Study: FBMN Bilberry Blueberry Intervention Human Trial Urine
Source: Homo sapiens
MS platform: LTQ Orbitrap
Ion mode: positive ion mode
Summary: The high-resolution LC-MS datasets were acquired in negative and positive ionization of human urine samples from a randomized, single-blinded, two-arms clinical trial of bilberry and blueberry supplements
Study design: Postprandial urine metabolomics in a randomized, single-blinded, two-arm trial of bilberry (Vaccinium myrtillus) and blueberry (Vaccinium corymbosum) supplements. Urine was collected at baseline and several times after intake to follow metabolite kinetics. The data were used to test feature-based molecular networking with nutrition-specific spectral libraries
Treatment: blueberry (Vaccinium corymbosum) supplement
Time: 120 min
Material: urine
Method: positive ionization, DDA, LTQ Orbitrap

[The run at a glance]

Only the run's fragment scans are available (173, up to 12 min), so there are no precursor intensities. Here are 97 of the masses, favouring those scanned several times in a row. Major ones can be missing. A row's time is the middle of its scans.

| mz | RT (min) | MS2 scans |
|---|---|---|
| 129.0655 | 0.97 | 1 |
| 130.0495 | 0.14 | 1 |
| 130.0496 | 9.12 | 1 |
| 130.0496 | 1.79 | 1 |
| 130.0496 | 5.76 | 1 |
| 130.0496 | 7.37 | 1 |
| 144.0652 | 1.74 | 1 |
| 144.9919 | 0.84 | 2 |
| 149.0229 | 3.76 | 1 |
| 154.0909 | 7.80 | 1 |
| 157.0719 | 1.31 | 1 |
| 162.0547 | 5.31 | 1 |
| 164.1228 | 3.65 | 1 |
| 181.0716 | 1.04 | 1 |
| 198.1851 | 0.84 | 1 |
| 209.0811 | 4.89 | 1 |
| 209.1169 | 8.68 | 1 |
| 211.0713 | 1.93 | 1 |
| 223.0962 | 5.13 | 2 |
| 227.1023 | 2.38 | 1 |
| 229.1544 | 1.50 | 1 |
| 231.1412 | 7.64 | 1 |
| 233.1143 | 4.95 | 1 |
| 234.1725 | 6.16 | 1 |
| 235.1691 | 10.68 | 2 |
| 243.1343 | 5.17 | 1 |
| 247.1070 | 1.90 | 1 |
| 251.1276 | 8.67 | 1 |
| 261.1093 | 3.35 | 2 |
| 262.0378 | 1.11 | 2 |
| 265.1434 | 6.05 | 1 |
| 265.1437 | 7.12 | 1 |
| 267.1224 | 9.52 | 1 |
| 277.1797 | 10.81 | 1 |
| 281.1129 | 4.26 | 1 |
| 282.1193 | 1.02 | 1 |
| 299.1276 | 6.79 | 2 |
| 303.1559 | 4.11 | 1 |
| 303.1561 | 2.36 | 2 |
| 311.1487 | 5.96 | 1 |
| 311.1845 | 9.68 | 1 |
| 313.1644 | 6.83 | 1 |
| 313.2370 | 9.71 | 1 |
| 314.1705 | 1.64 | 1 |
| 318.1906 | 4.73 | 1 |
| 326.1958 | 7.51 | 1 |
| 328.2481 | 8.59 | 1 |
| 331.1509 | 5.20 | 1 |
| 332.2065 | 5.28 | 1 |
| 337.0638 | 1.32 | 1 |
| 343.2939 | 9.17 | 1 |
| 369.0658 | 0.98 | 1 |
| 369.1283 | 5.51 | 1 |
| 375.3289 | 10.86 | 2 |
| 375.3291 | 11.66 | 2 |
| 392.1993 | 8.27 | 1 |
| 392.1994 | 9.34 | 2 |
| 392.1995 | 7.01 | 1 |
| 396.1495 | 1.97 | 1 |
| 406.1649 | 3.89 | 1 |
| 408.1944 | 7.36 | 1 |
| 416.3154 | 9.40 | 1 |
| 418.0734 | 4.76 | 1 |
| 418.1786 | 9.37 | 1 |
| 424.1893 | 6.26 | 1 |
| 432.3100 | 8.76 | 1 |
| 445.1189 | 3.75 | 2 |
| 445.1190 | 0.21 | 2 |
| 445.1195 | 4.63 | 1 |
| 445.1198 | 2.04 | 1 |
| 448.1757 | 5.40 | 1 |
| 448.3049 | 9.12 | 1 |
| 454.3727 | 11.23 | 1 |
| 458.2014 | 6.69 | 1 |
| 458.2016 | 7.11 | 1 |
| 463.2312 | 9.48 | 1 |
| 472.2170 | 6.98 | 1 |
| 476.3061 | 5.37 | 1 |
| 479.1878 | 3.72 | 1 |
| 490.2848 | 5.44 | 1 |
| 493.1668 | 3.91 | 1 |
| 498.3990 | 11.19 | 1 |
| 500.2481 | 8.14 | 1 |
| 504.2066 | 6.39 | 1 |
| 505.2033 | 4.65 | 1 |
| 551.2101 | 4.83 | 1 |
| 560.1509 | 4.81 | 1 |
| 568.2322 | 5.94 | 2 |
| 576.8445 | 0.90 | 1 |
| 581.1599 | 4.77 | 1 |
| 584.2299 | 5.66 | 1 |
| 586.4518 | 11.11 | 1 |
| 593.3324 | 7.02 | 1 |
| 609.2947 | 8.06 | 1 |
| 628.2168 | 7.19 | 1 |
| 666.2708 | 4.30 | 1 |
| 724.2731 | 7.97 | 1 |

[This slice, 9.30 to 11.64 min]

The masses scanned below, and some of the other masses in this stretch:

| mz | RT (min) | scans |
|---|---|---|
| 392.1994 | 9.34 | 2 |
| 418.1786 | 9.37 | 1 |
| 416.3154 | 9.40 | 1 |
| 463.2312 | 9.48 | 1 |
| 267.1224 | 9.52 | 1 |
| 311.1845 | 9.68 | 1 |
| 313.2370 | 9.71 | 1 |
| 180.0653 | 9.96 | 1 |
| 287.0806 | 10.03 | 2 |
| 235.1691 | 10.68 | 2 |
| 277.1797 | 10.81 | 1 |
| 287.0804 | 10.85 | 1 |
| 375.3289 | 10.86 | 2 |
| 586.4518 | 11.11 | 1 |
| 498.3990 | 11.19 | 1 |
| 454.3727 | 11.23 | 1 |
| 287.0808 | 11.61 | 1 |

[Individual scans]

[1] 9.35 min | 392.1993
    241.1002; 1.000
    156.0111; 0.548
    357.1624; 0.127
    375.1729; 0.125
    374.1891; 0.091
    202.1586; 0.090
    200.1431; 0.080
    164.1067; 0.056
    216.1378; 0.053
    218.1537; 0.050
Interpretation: [M+H]+ of C20H29N3O3S; a weak lead is CC(C)CN(CC(O)C(N)Cc1ccccc1)S(=O)(=O)c1ccc(N)cc1 or something close to it. Class: Benzene and substituted derivatives.
Assigned peaks:
  375.1729 C20H27N2O3S+ (loss of NH3)
  374.1891 C20H28N3O2S+ (loss of H2O)
  357.1624 C20H25N2O2S+ (loss of H2O + NH3)
  241.1002 C11H17N2O2S+
  218.1537 C14H20NO+
  216.1378 C14H18NO+
  202.1586 C14H20N+
  200.1431 C14H18N+
  164.1067 C10H14NO+
  156.0111 C6H6NO2S+
Ranked candidates for C20H29N3O3S [M+H]+:
  CC(C)CN(CC(O)C(N)Cc1ccccc1)S(=O)(=O)c1ccc(N)cc1 42%
  none of these 58%

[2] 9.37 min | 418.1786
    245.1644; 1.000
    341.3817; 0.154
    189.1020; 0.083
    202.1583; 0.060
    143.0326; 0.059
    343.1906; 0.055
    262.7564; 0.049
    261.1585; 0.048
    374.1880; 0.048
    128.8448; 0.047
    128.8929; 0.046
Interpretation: Best ion formula, uncertain: C21H28N3O4S+.
Assigned peaks:
  374.1880 C20H28N3O2S+ (loss of CO2)
  261.1585 C15H21N2O2+
  245.1644 C15H21N2O+
  202.1583 C14H20N+
  189.1020 C11H13N2O+
Ranked candidates for C21H27N3O4S [M+H]+:
  CC(C)CN(CC1OC(=O)NC1Cc1ccccc1)S(=O)(=O)c1ccc(N)cc1 13%
  none of these 87%

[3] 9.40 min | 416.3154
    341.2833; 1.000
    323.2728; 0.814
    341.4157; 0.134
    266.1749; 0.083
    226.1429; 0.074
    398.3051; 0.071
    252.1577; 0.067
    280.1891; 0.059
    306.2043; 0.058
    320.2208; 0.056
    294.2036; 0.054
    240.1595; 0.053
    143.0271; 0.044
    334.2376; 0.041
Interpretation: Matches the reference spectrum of Glycolithocholic acid. Formula C26H43NO4, ion [M+H-H2O]+, structure CC(CCC(=O)NCC(=O)O)C1CCC2C3CCC4CC(O)CCC4(C)C3CCC12C.
Assigned peaks:
  398.3051 C26H40NO2+ (loss of H2O)
  341.2833 C24H37O+ (loss of C2H5NO2)
  334.2376 C20H32NO3+ (loss of C6H10)
  323.2728 C24H35+ (loss of C2H7NO3)
  320.2208 C19H30NO3+ (loss of C7H12)
  280.1891 C16H26NO3+
  266.1749 C15H24NO3+
  240.1595 C13H22NO3+
  226.1429 C12H20NO3+

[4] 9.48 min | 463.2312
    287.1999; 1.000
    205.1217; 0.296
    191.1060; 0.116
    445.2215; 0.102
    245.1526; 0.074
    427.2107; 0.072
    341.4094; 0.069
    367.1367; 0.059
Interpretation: Ion formula C25H35O8+; adduct and structure open.
Assigned peaks:
  445.2215 C25H33O7+ (loss of H2O)
  427.2107 C25H31O6+ (loss of 2 H2O)
  367.1367 C18H23O8+ (loss of C7H12)
  287.1999 C19H27O2+
  245.1526 C16H21O2+
  205.1217 C13H17O2+
  191.1060 C12H15O2+

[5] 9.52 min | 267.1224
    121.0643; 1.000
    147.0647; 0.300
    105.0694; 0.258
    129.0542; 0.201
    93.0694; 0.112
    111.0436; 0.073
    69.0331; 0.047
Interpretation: Ion formula C14H19O5+; adduct and structure open.
Assigned peaks:
  147.0647 C6H11O4+
  129.0542 C6H9O3+
  121.0643 C8H9O+
  111.0436 C6H7O2+
  105.0694 C8H9+
  93.0694 C7H9+
  69.0331 C4H5O+

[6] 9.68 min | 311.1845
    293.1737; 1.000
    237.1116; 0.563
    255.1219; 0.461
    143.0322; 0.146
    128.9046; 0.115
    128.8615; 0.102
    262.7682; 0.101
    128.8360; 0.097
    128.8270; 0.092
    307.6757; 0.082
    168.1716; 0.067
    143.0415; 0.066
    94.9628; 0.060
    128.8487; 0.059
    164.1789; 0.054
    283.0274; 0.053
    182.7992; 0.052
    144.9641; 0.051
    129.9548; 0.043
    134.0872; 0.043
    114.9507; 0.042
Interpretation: Likely formula C17H26O5 ([M+H]+, ion C17H27O5+). This scan alone may not settle the call.
Assigned peaks:
  293.1737 C17H25O4+ (loss of H2O)
  255.1219 C13H19O5+ (loss of C4H8)
  237.1116 C13H17O4+ (loss of C4H10O)

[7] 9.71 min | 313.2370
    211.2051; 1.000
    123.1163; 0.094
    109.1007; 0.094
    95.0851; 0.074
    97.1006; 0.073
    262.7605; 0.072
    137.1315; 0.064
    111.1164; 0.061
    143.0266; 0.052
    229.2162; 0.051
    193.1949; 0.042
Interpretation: Likely formula C18H32O4 ([M+H]+, ion C18H33O4+).
Assigned peaks:
  229.2162 C14H29O2+ (loss of C4H4O2)
  211.2051 C14H27O+
  193.1949 C14H25+
  137.1315 C10H17+
  123.1163 C9H15+
  111.1164 C8H15+
  109.1007 C8H13+
  97.1006 C7H13+
  95.0851 C7H11+

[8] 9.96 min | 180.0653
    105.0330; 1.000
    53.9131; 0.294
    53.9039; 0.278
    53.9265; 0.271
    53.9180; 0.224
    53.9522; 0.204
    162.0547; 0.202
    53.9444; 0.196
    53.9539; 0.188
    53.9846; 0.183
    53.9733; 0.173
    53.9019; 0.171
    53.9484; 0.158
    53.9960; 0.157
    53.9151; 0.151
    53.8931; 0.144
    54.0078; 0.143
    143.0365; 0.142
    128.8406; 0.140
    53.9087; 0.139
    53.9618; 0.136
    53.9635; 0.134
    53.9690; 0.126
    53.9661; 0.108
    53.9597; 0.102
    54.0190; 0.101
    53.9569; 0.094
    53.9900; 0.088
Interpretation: Ion formula C9H10NO3+; adduct and structure open. This scan alone may not settle the call. Some main peaks are unassigned, so the spectrum may be mixed.

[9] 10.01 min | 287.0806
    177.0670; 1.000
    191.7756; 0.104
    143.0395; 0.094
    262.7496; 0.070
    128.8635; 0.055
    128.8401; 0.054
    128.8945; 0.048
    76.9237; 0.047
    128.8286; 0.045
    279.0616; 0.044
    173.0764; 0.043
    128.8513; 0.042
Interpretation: Best ion formula, uncertain: C9H21O6P2+. This scan alone may not settle the call.
Assigned peaks:
  177.0670 C7H14O3P+
Ranked candidates for C9H20O6P2 [M+H]+:
  CCC1(COP(C)(=O)OC)COP(C)(=O)OC1 29%
  none of these 71%

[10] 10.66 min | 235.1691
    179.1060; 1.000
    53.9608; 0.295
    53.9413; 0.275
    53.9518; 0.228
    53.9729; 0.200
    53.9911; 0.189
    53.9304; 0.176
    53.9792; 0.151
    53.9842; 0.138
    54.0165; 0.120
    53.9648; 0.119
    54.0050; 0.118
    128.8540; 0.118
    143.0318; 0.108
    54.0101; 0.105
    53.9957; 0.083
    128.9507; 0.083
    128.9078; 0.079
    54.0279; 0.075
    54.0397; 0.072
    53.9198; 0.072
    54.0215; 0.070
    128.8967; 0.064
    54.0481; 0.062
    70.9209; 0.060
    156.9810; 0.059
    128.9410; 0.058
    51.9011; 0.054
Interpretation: Likely formula C15H22O2 ([M+H]+, ion C15H23O2+). Some main peaks are unassigned, so the spectrum may be mixed.

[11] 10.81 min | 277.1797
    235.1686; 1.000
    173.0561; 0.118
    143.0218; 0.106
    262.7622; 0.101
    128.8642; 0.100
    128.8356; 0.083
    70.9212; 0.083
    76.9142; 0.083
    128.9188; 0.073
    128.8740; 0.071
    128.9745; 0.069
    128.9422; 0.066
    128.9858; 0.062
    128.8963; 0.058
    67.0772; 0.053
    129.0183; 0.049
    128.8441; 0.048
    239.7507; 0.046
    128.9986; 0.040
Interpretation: Best ion formula, uncertain: C17H25O3+.
Assigned peaks:
  235.1686 C15H23O2+ (loss of C2H2O)

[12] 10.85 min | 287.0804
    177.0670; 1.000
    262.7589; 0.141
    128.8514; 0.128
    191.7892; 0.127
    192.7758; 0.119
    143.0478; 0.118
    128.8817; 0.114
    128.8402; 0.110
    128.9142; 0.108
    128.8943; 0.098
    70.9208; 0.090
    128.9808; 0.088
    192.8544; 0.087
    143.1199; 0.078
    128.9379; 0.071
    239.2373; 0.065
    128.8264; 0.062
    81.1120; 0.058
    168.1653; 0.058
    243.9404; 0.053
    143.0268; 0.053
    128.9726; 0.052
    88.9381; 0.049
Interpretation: Likely formula C9H20O6P2 ([M+H]+, ion C9H21O6P2+).
Assigned peaks:
  177.0670 C7H14O3P+
  128.9726 C4H2O3P+
Ranked candidates for C9H20O6P2 [M+H]+:
  CCC1(COP(C)(=O)OC)COP(C)(=O)OC1 46%
  none of these 54%

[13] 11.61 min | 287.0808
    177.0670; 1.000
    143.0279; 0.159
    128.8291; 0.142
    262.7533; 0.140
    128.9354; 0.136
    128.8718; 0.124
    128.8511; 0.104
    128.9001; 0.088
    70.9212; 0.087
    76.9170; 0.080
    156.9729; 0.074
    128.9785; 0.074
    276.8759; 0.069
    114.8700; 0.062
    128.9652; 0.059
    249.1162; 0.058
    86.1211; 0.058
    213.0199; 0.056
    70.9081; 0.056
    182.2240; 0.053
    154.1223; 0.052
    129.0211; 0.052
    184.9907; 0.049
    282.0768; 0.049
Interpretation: Tentatively CCC1(COP(C)(=O)OC)COP(C)(=O)OC1 (C9H20O6P2, [M+H]+).
Assigned peaks:
  177.0670 C7H14O3P+
Ranked candidates for C9H20O6P2 [M+H]+:
  CCC1(COP(C)(=O)OC)COP(C)(=O)OC1 54%
  none of these 46%

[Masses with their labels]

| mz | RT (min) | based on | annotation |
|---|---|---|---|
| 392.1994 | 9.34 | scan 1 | tentatively CC(C)CN(CC(O)C(N)Cc1ccccc1)S(=O)(=O)c1ccc(N)cc1 or an isomer, C20H29N3O3S [M+H]+ |
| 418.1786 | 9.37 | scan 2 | tentatively C21H28N3O4S+ |
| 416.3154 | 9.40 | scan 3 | putatively Glycolithocholic acid, C26H43NO4 [M+H-H2O]+ |
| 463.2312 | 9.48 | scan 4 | C25H35O8+ |
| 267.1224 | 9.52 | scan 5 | C14H19O5+ |
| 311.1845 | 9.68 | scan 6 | probably C17H26O5 [M+H]+ |
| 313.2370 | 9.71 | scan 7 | probably C18H32O4 [M+H]+ |
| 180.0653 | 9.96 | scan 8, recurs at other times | probably C9H10NO3+ (the spectrum may be mixed) (perhaps background, or a peak's tail) |
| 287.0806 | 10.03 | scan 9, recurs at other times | tentatively C9H21O6P2+ (perhaps background, or a peak's tail) |
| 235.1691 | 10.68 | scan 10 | probably C15H22O2 [M+H]+ (the spectrum may be mixed) |
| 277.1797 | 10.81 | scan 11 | tentatively C17H25O3+ |
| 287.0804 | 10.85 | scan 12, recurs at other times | probably C9H20O6P2 [M+H]+ (perhaps background, or a peak's tail) |
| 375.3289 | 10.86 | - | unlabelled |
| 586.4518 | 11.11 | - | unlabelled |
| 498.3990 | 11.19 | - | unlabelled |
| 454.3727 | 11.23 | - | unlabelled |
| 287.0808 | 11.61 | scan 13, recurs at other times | tentatively CCC1(COP(C)(=O)OC)COP(C)(=O)OC1, C9H20O6P2 [M+H]+, usually a lab contaminant (perhaps background, or a peak's tail) |